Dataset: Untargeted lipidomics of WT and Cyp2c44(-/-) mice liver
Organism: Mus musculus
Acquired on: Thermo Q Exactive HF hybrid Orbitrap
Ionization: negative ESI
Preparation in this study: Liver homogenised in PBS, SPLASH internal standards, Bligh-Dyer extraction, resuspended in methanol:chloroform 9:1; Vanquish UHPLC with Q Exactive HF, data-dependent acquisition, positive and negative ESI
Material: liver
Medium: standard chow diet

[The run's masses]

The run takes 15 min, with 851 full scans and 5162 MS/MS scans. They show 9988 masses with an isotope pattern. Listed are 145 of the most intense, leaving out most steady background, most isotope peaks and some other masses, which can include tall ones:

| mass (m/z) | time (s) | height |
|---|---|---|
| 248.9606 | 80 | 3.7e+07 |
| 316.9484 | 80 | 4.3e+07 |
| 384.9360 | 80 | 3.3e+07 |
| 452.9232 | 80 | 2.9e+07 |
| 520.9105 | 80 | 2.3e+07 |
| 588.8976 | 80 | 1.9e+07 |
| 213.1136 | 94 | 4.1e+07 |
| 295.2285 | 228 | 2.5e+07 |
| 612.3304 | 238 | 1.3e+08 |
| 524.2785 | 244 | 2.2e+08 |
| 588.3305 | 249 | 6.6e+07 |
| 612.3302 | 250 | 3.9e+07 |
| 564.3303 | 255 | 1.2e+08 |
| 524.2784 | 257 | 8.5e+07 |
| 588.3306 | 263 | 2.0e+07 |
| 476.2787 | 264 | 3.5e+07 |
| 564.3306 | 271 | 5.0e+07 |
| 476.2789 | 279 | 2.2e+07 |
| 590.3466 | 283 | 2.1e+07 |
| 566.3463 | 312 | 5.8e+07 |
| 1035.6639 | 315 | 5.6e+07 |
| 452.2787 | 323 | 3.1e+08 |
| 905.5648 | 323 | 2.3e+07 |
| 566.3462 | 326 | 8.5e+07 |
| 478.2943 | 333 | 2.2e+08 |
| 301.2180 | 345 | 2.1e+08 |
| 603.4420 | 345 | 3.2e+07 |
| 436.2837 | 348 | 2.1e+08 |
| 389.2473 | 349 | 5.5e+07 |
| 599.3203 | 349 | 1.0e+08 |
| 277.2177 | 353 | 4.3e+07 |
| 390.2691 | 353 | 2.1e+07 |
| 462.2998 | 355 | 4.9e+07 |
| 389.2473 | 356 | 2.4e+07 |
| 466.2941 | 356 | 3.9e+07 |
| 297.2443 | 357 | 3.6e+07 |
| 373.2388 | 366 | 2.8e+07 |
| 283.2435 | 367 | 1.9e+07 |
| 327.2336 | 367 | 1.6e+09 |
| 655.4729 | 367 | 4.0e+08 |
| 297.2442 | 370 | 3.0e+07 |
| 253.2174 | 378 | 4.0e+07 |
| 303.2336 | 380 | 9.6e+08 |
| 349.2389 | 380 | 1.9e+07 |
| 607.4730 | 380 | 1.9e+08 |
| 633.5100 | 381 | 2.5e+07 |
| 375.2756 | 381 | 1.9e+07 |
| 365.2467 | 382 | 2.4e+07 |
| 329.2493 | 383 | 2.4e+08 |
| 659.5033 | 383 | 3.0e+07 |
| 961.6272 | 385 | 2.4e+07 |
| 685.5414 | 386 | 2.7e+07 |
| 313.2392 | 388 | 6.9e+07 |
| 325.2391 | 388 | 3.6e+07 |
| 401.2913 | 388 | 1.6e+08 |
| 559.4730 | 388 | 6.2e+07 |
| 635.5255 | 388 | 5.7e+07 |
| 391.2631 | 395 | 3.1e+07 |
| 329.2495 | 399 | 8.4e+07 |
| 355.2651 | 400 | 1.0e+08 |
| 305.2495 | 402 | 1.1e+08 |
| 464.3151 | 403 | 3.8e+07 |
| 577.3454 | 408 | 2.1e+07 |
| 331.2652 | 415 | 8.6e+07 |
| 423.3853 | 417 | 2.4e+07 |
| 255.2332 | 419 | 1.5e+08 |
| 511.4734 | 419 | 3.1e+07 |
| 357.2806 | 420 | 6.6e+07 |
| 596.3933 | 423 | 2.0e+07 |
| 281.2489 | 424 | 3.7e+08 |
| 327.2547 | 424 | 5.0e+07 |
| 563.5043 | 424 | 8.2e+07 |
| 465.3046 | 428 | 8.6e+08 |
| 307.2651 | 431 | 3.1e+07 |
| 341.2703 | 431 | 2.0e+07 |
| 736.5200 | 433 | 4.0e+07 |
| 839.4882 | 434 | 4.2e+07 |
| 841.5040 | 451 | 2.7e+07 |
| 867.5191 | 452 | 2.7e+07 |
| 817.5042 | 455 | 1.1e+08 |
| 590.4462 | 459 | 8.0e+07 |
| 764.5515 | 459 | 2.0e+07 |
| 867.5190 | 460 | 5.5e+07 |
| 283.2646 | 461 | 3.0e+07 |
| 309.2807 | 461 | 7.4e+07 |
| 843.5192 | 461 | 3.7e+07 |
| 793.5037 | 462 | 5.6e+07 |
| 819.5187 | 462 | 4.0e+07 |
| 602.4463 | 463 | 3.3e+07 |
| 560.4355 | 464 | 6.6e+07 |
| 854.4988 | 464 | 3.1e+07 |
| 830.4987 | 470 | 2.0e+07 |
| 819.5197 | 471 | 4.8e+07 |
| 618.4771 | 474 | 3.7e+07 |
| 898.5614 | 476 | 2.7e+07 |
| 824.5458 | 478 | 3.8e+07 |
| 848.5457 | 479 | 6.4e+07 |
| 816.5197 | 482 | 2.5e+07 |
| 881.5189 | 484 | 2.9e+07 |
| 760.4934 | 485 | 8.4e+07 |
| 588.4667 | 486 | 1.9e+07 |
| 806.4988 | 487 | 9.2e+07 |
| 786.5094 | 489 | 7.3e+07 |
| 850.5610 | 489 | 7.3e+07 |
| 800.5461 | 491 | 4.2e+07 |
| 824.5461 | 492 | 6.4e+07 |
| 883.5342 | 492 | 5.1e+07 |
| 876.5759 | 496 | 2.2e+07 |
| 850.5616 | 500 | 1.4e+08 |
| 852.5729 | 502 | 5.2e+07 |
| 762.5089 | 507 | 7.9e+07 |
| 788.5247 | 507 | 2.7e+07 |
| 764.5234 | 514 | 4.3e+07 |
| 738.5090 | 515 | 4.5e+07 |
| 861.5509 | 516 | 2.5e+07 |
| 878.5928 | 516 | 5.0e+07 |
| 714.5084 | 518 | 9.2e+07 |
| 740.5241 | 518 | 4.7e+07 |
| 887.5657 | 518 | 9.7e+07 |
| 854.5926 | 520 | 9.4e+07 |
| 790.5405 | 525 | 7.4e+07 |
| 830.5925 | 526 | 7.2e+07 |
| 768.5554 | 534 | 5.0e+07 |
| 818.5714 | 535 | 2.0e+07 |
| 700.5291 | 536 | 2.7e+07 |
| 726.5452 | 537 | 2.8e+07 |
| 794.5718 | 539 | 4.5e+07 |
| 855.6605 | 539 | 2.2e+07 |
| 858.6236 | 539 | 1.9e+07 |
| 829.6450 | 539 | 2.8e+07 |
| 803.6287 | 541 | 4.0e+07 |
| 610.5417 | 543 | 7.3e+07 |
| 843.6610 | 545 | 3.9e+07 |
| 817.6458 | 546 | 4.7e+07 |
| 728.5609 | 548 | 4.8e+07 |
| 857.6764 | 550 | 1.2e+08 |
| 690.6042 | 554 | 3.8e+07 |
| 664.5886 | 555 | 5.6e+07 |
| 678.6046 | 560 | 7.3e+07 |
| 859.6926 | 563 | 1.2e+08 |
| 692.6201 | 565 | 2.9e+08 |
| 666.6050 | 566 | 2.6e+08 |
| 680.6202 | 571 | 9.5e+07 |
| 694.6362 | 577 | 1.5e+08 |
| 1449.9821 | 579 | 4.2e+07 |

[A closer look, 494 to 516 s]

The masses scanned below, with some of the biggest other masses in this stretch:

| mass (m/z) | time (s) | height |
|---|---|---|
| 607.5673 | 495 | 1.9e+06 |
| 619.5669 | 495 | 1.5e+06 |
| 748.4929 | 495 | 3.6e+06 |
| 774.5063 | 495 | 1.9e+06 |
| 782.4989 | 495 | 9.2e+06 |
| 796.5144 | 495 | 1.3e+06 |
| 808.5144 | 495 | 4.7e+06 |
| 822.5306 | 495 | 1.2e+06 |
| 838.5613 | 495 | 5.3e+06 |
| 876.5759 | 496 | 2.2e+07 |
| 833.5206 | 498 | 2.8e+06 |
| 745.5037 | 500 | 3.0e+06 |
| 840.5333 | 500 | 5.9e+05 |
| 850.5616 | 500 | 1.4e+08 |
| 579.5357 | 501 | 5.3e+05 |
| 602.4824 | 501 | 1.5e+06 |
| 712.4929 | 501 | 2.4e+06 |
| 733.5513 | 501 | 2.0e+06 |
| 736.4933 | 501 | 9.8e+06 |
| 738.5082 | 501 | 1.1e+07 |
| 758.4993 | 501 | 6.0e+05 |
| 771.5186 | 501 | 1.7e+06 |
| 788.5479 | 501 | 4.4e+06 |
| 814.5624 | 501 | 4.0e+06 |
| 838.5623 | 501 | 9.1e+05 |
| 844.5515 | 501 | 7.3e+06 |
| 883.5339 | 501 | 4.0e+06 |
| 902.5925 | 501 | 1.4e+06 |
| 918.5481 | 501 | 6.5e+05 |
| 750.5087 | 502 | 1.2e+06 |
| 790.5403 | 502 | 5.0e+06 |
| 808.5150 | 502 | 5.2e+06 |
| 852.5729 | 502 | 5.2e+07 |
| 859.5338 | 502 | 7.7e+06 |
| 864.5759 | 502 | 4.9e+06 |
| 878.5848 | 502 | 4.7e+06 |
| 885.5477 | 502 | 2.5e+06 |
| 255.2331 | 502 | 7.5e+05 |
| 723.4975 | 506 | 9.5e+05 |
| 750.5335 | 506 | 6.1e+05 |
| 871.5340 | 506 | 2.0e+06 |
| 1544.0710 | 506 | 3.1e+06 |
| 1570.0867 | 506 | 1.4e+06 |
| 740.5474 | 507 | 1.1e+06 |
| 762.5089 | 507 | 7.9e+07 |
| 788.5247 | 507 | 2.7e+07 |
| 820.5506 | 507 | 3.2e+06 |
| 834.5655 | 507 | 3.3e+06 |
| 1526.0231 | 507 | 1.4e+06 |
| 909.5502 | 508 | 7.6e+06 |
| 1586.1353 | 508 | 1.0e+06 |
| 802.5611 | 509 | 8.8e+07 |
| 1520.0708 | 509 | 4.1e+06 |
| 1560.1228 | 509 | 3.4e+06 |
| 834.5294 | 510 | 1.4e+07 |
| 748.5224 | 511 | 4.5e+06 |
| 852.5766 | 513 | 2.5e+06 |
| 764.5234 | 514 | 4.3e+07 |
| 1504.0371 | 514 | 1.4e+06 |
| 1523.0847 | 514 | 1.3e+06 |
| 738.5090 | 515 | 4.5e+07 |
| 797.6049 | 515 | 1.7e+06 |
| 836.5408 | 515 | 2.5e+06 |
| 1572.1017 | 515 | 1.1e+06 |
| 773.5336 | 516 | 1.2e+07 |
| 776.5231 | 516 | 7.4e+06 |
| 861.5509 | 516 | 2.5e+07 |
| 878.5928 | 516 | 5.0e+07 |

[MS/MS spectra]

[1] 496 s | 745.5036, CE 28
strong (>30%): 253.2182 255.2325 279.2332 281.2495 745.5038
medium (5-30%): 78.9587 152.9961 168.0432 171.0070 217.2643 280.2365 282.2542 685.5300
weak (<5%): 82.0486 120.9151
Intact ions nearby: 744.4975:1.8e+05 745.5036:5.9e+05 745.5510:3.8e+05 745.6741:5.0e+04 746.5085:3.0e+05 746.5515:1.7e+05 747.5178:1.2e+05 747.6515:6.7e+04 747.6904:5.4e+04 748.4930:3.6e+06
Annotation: Lipid: PG 34:2 (C40H75O10P, [M-H]-). Sum composition; the individual chains are not resolved.
Peaks:
- 745.5038 C40H74O10P- precursor
- 281.2495 C18H33O2-
- 279.2332 C18H31O2-
- 255.2325 C16H31O2-
- 253.2182 C16H29O2-
- 171.0070 C3H8O6P-
- 168.0432 C8H8O4-•
- 152.9961 C3H6O5P-
- 78.9587 O3P-

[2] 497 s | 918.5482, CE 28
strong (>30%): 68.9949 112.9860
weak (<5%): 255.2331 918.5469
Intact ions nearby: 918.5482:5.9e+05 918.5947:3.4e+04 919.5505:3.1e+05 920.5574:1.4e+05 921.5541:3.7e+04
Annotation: Best ion formula, uncertain: C48H82NNaO12P-. This ion alone may not settle the call.
Peaks:
- 918.5469 C48H82NNaO12P- precursor
- 255.2331 C16H31O2-
- 112.9860 C2H2NaO4-

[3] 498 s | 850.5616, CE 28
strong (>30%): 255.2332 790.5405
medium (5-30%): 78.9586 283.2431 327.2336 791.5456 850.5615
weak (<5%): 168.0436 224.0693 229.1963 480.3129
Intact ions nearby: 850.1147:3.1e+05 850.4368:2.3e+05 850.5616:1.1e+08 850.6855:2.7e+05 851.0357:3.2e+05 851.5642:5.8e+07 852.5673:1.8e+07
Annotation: [M+HCOO]- of PC 16:0_22:6, C46H80NO8P (rule-based lipid annotation). Chain lengths come from the fragments; sn-positions and double-bond positions are open.
Peaks:
- 850.5615 C47H81NO10P- precursor
- 790.5405 C45H77NO8P- (loss of C2H4O2)
- 327.2336 C22H31O2-
- 283.2431 C21H31-
- 255.2332 C16H31O2-
- 229.1963 C17H25-
- 224.0693 C7H15NO5P-
- 168.0436 C4H11NO4P-
- 78.9586 O3P-

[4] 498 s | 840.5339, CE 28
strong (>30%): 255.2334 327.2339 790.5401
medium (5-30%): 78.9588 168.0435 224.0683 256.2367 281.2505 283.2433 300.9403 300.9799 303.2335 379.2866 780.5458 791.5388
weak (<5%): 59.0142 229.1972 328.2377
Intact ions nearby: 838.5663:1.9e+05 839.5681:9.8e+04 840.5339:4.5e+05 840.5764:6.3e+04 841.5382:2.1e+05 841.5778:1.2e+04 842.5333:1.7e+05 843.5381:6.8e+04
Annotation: Appears at about the same time as scan 3, and together they fit one molecule, C46H80NO8P, as [M+HCOO]- there and [M+Cl]- here. The ion is then C46H80ClNO8P-.
Peaks:
- 379.2866 C23H39O4-
- 327.2339 C22H31O2-
- 303.2335 C20H31O2-
- 283.2433 C21H31-
- 255.2334 C16H31O2-
- 229.1972 C17H25-

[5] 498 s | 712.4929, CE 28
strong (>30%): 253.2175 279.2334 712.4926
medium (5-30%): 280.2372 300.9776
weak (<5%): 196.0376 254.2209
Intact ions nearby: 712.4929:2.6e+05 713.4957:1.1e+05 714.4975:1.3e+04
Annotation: Level 3: PE 16:1_18:2 | C39H72NO8P | [M-H]-.
Peaks:
- 712.4926 C39H71NO8P- precursor
- 279.2334 C18H31O2-
- 253.2175 C16H29O2-

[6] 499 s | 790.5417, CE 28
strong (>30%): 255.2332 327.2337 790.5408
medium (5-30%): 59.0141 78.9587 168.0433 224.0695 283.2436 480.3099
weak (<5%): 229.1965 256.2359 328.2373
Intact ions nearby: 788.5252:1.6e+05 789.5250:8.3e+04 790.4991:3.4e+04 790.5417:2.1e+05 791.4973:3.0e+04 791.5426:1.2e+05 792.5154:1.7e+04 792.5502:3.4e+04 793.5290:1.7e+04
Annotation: Ion formula C45H77NO8P-; adduct and structure open. Class: Glycerophospholipids.
Peaks:
- 790.5408 C45H77NO8P- precursor
- 480.3099 C23H47NO7P-
- 327.2337 C22H31O2-
- 283.2436 C21H31-
- 255.2332 C16H31O2-
- 229.1965 C17H25-
- 224.0695 C7H15NO5P-
- 168.0433 C4H11NO4P-
- 78.9587 O3P-
- 59.0141 C2H3O2-

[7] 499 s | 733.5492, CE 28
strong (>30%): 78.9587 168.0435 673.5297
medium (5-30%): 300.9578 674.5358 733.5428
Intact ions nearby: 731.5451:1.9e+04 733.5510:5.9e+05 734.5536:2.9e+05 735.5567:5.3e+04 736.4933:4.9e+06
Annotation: [M+HCOO]- of SM 33:1;O2, C38H77N2O6P (rule-based lipid annotation). Sum composition; the individual chains are not resolved.
Peaks:
- 733.5428 C39H78N2O8P- precursor
- 673.5297 C37H74N2O6P- (loss of C2H4O2)
- 168.0435 C4H11NO4P-
- 78.9587 O3P-

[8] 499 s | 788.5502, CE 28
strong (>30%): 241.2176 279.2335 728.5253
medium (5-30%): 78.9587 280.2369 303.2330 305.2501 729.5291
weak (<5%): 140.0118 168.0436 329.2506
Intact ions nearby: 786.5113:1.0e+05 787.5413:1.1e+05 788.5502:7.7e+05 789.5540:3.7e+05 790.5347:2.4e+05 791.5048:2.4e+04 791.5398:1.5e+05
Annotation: Likely formula C41H78NO8P ([M+HCOO]-, ion C42H79NO10P-). Class: Glycerophospholipids.
Peaks:
- 728.5253 C40H75NO8P- (loss of C2H4O2)
- 305.2501 C20H33O2-
- 303.2330 C20H31O2-
- 279.2335 C18H31O2-
- 241.2176 C15H29O2-
- 78.9587 O3P-

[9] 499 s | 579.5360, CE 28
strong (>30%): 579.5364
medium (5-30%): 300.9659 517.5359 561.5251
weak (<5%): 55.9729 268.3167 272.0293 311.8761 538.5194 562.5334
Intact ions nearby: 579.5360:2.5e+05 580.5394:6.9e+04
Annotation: Ion formula C37H71O4-; adduct and structure open. A better scan would help confirm this.
Peaks:
- 579.5364 C37H71O4- precursor
- 561.5251 C37H69O3- (loss of H2O)
- 517.5359 C36H69O- (loss of CH2O3)

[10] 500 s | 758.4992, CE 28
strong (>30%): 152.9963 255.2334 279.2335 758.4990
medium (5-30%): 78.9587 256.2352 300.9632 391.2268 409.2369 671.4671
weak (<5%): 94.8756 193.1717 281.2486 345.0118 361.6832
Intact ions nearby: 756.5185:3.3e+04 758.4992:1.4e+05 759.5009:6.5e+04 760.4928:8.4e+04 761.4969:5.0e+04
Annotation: Comes out with scan 5, and the two masses fit one molecule, C39H72NO8P, as [M-H]- there and [M+HCOO]- here. From this scan alone: Level 3: PS 16:0_18:2 | C40H74NO10P | [M-H]-.
Peaks:
- 758.4990 C40H73NO10P- precursor
- 671.4671 C37H68O8P- (loss of C3H5NO2)
- 409.2369 C19H38O7P-
- 281.2486 C18H33O2-
- 279.2335 C18H31O2-
- 255.2334 C16H31O2-
- 152.9963 C3H6O5P-
- 78.9587 O3P-

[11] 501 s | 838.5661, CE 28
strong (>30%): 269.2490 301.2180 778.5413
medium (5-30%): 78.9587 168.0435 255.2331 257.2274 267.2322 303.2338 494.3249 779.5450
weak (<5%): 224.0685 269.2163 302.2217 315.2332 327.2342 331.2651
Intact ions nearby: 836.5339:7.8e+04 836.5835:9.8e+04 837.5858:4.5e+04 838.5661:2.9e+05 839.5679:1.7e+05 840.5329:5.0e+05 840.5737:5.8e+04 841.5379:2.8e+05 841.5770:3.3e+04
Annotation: Likely formula C45H80NO8P ([M+HCOO]-, ion C46H81NO10P-). Class: Glycerophospholipids.
Peaks:
- 778.5413 C44H77NO8P- (loss of C2H4O2)
- 494.3249 C24H49NO7P-
- 331.2651 C22H35O2-
- 327.2342 C22H31O2-
- 315.2332 C21H31O2-
- 303.2338 C20H31O2-
- 301.2180 C20H29O2-
- 269.2490 C17H33O2-
- 267.2322 C17H31O2-
- 257.2274 C19H29-
- 255.2331 C16H31O2-
- 168.0435 C4H11NO4P-
- 78.9587 O3P-

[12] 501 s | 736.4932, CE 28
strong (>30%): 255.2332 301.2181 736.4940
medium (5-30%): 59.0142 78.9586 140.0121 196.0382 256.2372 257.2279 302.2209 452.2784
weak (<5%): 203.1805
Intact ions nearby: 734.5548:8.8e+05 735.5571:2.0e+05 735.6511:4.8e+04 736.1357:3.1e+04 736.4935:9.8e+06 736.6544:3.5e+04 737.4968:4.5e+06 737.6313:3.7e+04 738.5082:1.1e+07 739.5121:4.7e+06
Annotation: The fragments point to phosphatidylethanolamine: PE 16:0_20:5, C41H72NO8P, [M-H]-.
Peaks:
- 736.4940 C41H71NO8P- precursor
- 452.2784 C21H43NO7P-
- 301.2181 C20H29O2-
- 257.2279 C19H29-
- 255.2332 C16H31O2-
- 203.1805 C15H23-
- 196.0382 C5H11NO5P-
- 140.0121 C2H7NO4P-
- 78.9586 O3P-
- 59.0142 C2H3O2-

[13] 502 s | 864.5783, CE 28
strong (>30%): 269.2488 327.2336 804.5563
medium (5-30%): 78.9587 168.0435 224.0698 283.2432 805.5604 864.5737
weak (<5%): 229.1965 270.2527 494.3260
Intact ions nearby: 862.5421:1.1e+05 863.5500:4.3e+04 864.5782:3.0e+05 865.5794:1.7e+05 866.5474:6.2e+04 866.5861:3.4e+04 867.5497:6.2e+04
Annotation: The fragments point to phosphatidylcholine: PC 17:0_22:6, C47H82NO8P, [M+HCOO]-. Double-bond positions are not determined.
Peaks:
- 864.5737 C48H83NO10P- precursor
- 804.5563 C46H79NO8P- (loss of C2H4O2)
- 494.3260 C24H49NO7P-
- 327.2336 C22H31O2-
- 283.2432 C21H31-
- 269.2488 C17H33O2-
- 224.0698 C7H15NO5P-
- 168.0435 C4H11NO4P-
- 78.9587 O3P-

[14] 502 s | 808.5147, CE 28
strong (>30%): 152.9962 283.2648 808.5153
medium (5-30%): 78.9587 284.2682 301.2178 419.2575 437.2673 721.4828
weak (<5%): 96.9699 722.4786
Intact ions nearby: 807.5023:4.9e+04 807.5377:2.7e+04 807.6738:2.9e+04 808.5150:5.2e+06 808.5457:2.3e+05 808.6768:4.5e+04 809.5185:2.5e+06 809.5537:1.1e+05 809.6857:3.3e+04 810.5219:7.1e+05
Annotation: Lipid: PS 18:0_20:5 (C44H76NO10P, [M-H]-).
Peaks:
- 808.5153 C44H75NO10P- precursor
- 721.4828 C41H70O8P- (loss of C3H5NO2)
- 437.2673 C21H42O7P-
- 419.2575 C21H40O6P-
- 301.2178 C20H29O2-
- 283.2648 C18H35O2-
- 152.9962 C3H6O5P-
- 78.9587 O3P-

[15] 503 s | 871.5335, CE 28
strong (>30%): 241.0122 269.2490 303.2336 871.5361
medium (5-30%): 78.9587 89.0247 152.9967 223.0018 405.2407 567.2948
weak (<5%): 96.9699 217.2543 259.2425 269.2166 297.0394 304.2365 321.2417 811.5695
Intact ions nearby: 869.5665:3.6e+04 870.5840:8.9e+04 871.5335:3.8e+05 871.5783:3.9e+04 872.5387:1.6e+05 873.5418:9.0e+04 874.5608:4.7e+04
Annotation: Level 3: PI 17:0_20:4 | C46H81O13P | [M-H]-. Chain lengths come from the fragments; sn-positions and double-bond positions are open.
Peaks:
- 871.5361 C46H80O13P- precursor
- 567.2948 C26H48O11P-
- 405.2407 C20H38O6P-
- 303.2336 C20H31O2-
- 297.0394 C9H14O9P-
- 269.2490 C17H33O2-
- 259.2425 C19H31-
- 241.0122 C6H10O8P-
- 223.0018 C6H8O7P-
- 152.9967 C3H6O5P-
- 96.9699 H2O4P-
- 89.0247 C3H5O3-
- 78.9587 O3P-

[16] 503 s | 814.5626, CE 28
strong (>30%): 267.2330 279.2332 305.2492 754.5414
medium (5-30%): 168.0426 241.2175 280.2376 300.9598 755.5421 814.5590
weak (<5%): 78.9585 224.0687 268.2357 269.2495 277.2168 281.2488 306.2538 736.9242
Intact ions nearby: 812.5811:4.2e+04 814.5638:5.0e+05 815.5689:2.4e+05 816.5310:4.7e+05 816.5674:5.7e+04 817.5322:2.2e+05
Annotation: Fragments are those of a phosphatidylcholine. Mass fits PC 35:3, C43H80NO8P, as [M+HCOO]-.
Peaks:
- 814.5590 C44H81NO10P- precursor
- 754.5414 C42H77NO8P- (loss of C2H4O2)
- 305.2492 C20H33O2-
- 279.2332 C18H31O2-
- 277.2168 C18H29O2-
- 267.2330 C17H31O2-
- 241.2175 C15H29O2-
- 168.0426 C4H11NO4P-

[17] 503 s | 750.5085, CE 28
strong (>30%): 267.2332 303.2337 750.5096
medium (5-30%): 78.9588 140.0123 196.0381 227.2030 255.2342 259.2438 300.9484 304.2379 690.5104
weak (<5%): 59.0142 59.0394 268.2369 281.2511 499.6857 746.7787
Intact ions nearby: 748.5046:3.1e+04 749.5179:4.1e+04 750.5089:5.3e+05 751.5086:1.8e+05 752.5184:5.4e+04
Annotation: phosphatidylethanolamine; PE 17:1_20:4; C42H74NO8P; [M-H]-.
Peaks:
- 750.5096 C42H73NO8P- precursor
- 303.2337 C20H31O2-
- 267.2332 C17H31O2-
- 259.2438 C19H31-
- 255.2342 C16H31O2-
- 227.2030 C14H27O2-
- 196.0381 C5H11NO5P-
- 140.0123 C2H7NO4P-
- 78.9588 O3P-
- 59.0142 C2H3O2-

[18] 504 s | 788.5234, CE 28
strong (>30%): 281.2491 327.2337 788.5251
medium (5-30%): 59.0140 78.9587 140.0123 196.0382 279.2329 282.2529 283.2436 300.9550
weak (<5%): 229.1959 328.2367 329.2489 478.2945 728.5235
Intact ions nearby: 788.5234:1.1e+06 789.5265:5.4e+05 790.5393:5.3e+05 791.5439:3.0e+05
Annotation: The fragments point to phosphatidylethanolamine: PE 18:1_22:6, C45H76NO8P, [M-H]-.
Peaks:
- 788.5251 C45H75NO8P- precursor
- 478.2945 C23H45NO7P-
- 327.2337 C22H31O2-
- 283.2436 C21H31-
- 281.2491 C18H33O2-
- 279.2329 C18H31O2-
- 229.1959 C17H25-
- 196.0382 C5H11NO5P-
- 140.0123 C2H7NO4P-
- 78.9587 O3P-
- 59.0140 C2H3O2-

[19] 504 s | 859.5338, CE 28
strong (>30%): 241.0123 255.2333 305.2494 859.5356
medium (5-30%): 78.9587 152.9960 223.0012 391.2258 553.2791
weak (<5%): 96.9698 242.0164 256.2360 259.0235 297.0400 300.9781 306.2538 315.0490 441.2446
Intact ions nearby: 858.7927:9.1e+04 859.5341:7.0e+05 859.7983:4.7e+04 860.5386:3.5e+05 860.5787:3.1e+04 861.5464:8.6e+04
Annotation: PI 16:0_20:3, C45H81O13P, [M-H]-; phosphatidylinositol by its class-specific fragments.
Peaks:
- 859.5356 C45H80O13P- precursor
- 553.2791 C25H46O11P-
- 391.2258 C19H36O6P-
- 315.0490 C9H16O10P-
- 305.2494 C20H33O2-
- 297.0400 C16H9O6-
- 259.0235 C6H12O9P-
- 255.2333 C16H31O2-
- 241.0123 C6H10O8P-
- 223.0012 C6H8O7P-
- 152.9960 C3H6O5P-
- 96.9698 H2O4P-
- 78.9587 O3P-

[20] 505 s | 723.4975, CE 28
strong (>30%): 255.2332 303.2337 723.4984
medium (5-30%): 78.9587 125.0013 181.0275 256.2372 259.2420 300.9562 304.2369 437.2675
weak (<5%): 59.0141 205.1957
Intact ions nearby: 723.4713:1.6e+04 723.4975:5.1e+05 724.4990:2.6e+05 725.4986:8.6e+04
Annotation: Ion formula C41H72O8P-; adduct and structure open. Class: Glycerophospholipids.
Peaks:
- 723.4984 C41H72O8P- precursor
- 437.2675 C21H42O7P-
- 303.2337 C20H31O2-
- 255.2332 C16H31O2-
- 181.0275 C5H10O5P-
- 125.0013 C2H6O4P-
- 78.9587 O3P-

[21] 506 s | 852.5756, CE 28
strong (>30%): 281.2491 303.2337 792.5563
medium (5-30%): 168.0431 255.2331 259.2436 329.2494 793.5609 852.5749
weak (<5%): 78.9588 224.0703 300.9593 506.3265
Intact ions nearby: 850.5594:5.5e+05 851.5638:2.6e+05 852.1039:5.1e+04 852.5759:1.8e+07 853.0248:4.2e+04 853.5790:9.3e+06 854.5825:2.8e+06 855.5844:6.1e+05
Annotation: [M+HCOO]- of PC 18:1_20:4, C46H82NO8P (rule-based lipid annotation). Double-bond positions are not determined.
Peaks:
- 852.5749 C47H83NO10P- precursor
- 792.5563 C45H79NO8P- (loss of C2H4O2)
- 329.2494 C22H33O2-
- 303.2337 C20H31O2-
- 281.2491 C18H33O2-
- 259.2436 C19H31-
- 255.2331 C16H31O2-
- 224.0703 C7H15NO5P-
- 168.0431 C4H11NO4P-

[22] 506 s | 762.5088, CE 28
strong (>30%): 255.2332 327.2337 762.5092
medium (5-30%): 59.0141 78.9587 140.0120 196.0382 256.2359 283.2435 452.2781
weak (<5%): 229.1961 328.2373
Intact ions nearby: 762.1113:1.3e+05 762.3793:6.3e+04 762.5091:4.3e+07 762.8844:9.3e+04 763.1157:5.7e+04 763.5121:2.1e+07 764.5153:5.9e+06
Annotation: phosphatidylethanolamine; PE 16:0_22:6; C43H74NO8P; [M-H]-. Double-bond positions are not determined.
Peaks:
- 762.5092 C43H73NO8P- precursor
- 452.2781 C21H43NO7P-
- 327.2337 C22H31O2-
- 283.2435 C21H31-
- 255.2332 C16H31O2-
- 229.1961 C17H25-
- 196.0382 C5H11NO5P-
- 140.0120 C2H7NO4P-
- 78.9587 O3P-
- 59.0141 C2H3O2-

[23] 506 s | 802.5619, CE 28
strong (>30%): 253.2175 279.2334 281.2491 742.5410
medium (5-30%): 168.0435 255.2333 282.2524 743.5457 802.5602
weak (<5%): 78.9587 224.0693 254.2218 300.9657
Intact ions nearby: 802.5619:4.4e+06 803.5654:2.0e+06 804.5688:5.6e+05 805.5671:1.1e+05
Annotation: Lipid: PC 34:2 (C42H80NO8P, [M+HCOO]-). Only the total of carbons and double bonds is known.
Peaks:
- 802.5602 C43H81NO10P- precursor
- 742.5410 C41H77NO8P- (loss of C2H4O2)
- 281.2491 C18H33O2-
- 279.2334 C18H31O2-
- 255.2333 C16H31O2-
- 253.2175 C16H29O2-
- 168.0435 C4H11NO4P-

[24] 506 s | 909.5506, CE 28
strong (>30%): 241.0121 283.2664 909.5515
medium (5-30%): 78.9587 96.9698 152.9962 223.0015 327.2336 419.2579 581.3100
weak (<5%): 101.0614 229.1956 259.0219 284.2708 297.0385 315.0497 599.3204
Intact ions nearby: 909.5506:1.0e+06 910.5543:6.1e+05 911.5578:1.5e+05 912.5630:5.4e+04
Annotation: Fragments are those of a phosphatidylinositol. Mass fits PI 18:0_22:6, C49H83O13P, as [M-H]-.
Peaks:
- 909.5515 C49H82O13P- precursor
- 581.3100 C27H50O11P-
- 419.2579 C21H40O6P-
- 327.2336 C22H31O2-
- 297.0385 C9H14O9P-
- 259.0219 C6H12O9P-
- 241.0121 C6H10O8P-
- 223.0015 C6H8O7P-
- 152.9962 C3H6O5P-
- 101.0614 C5H9O2-
- 96.9698 H2O4P-
- 78.9587 O3P-

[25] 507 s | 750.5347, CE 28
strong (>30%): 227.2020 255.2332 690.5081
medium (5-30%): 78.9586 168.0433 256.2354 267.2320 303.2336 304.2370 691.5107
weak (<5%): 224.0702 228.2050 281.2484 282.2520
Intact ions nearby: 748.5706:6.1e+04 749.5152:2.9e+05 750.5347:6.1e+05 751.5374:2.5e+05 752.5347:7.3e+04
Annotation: Likely formula C38H76NO8P ([M+HCOO]-, ion C39H77NO10P-). Class: Glycerophospholipids.
Peaks:
- 690.5081 C37H73NO8P- (loss of C2H4O2)
- 303.2336 C20H31O2-
- 281.2484 C18H33O2-
- 255.2332 C16H31O2-
- 227.2020 C14H27O2-
- 224.0702 C7H15NO5P-
- 168.0433 C4H11NO4P-
- 78.9586 O3P-

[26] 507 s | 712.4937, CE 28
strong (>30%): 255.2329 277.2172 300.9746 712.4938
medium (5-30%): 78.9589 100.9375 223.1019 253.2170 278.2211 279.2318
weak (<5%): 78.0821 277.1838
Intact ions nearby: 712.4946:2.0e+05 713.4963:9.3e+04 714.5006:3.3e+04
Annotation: Likely formula C39H72NO8P ([M-H]-, ion C39H71NO8P-). Class: Glycerophospholipids.
Peaks:
- 712.4938 C39H71NO8P- precursor
- 277.2172 C18H29O2-
- 255.2329 C16H31O2-
- 253.2170 C16H29O2-
- 78.9589 O3P-

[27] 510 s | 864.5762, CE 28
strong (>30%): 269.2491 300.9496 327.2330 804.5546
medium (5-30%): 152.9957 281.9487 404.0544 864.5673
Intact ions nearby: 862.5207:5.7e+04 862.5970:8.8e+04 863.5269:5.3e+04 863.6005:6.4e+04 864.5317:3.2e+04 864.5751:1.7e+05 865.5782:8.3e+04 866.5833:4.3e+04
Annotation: Lipid: PC 17:0_22:6 (C47H82NO8P, [M+HCOO]-).
Peaks:
- 864.5673 C48H83NO10P- precursor
- 804.5546 C46H79NO8P- (loss of C2H4O2)
- 327.2330 C22H31O2-
- 269.2491 C17H33O2-
- 152.9957 C3H6O5P-

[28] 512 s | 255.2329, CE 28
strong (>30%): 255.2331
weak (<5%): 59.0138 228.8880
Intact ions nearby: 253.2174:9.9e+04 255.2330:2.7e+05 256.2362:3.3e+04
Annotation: Best ion formula, uncertain: C16H31O2-. A better scan would help confirm this.

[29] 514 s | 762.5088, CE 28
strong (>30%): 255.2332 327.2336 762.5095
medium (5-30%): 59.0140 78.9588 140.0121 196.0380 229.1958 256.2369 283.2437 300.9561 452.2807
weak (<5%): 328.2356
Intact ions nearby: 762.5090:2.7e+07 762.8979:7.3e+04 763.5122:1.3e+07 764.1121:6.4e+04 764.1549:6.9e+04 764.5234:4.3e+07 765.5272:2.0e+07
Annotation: Lipid: PE 16:0_22:6 (C43H74NO8P, [M-H]-).
Peaks:
- 762.5095 C43H73NO8P- precursor
- 327.2336 C22H31O2-
- 283.2437 C21H31-
- 255.2332 C16H31O2-
- 229.1958 C17H25-
- 196.0380 C5H11NO5P-
- 140.0121 C2H7NO4P-
- 78.9588 O3P-
- 59.0140 C2H3O2-

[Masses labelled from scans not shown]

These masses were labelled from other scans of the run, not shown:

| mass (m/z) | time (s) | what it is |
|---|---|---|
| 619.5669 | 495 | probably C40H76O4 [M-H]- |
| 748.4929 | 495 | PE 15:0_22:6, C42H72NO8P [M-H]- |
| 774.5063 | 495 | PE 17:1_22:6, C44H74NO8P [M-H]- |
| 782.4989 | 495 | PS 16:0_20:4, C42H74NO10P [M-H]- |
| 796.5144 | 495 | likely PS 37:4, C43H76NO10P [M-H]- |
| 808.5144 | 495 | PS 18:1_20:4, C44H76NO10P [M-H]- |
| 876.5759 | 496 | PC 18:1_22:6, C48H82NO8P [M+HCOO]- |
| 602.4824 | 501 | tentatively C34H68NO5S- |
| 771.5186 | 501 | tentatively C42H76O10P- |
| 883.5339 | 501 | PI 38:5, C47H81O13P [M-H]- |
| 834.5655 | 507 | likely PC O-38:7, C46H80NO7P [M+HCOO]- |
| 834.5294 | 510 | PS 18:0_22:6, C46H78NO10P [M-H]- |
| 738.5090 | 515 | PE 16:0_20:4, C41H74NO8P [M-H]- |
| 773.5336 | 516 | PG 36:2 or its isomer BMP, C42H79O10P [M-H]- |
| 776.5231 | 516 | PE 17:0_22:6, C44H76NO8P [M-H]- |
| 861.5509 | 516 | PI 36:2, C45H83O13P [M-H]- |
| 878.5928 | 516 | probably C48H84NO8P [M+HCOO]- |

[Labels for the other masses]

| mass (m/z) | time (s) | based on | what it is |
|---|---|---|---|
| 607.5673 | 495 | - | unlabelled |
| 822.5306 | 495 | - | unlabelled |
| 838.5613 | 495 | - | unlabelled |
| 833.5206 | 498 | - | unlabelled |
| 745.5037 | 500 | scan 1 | PG 34:2 or its isomer BMP, C40H75O10P [M-H]- |
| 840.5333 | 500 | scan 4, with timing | probably [M+Cl]- of the molecule that gives 850.5616 (PC 16:0_22:6) |
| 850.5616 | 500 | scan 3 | PC 16:0_22:6, C46H80NO8P [M+HCOO]- |
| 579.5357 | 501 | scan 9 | probably C37H71O4- |
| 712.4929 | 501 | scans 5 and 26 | PE 16:1_18:2, C39H72NO8P [M-H]- |
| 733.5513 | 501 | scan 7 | SM 33:1;O2, C38H77N2O6P [M+HCOO]- |
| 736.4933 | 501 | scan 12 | PE 16:0_20:5, C41H72NO8P [M-H]- |
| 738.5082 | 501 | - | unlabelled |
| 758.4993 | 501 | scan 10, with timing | PS 16:0_18:2, C40H74NO10P [M-H]-, though it may just be [M+HCOO]- of the molecule that gives 712.4929 (PE 16:1_18:2) |
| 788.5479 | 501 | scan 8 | probably C41H78NO8P [M+HCOO]- |
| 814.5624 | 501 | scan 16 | PC 35:3, C43H80NO8P [M+HCOO]- |
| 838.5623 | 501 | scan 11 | probably C45H80NO8P [M+HCOO]- |
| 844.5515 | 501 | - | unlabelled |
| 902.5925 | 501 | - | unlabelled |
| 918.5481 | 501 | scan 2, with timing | probably [M+HCOO+HCOONa]- of the molecule that gives 850.5616 (PC 16:0_22:6) |
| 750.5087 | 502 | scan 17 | PE 17:1_20:4, C42H74NO8P [M-H]- |
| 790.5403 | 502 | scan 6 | C45H77NO8P- |
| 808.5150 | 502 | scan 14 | PS 18:0_20:5, C44H76NO10P [M-H]- |
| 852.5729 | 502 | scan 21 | PC 18:1_20:4, C46H82NO8P [M+HCOO]- |
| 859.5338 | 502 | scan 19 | PI 16:0_20:3, C45H81O13P [M-H]- |
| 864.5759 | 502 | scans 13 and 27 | PC 17:0_22:6, C47H82NO8P [M+HCOO]- |
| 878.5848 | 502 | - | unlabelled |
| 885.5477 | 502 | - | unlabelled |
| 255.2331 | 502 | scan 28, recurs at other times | tentatively C16H31O2- (perhaps background, or a peak's tail) |
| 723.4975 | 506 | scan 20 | C41H72O8P- |
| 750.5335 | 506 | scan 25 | probably C38H76NO8P [M+HCOO]- |
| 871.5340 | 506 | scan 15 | PI 17:0_20:4, C46H81O13P [M-H]- |
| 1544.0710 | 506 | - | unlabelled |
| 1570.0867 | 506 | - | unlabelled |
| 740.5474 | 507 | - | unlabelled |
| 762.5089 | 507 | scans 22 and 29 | PE 16:0_22:6, C43H74NO8P [M-H]- |
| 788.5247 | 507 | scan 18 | PE 18:1_22:6, C45H76NO8P [M-H]- |
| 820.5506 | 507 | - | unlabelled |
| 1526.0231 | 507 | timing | probably [2M-H]- of the molecule that gives 762.5089 (PE 16:0_22:6) |
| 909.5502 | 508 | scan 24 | PI 18:0_22:6, C49H83O13P [M-H]- |
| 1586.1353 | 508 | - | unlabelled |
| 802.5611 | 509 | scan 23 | PC 34:2, C42H80NO8P [M+HCOO]- |
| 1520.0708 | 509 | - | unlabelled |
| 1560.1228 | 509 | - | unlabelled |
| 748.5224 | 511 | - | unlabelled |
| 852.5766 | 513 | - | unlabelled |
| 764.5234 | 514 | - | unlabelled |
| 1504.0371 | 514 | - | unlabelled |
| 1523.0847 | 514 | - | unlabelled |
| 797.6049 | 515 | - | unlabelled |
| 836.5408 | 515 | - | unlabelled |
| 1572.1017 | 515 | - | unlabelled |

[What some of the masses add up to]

- At 500 s, 3 masses probably come from one molecule, PC 16:0_22:6 (C46H80NO8P): 850.5616 [M+HCOO]-, 840.5333 [M+Cl]- and 918.5481 [M+HCOO+HCOONa]-.
- At 507 s, 2 masses probably come from one molecule, PE 16:0_22:6 (C43H74NO8P): 762.5089 [M-H]- and 1526.0231 [2M-H]-.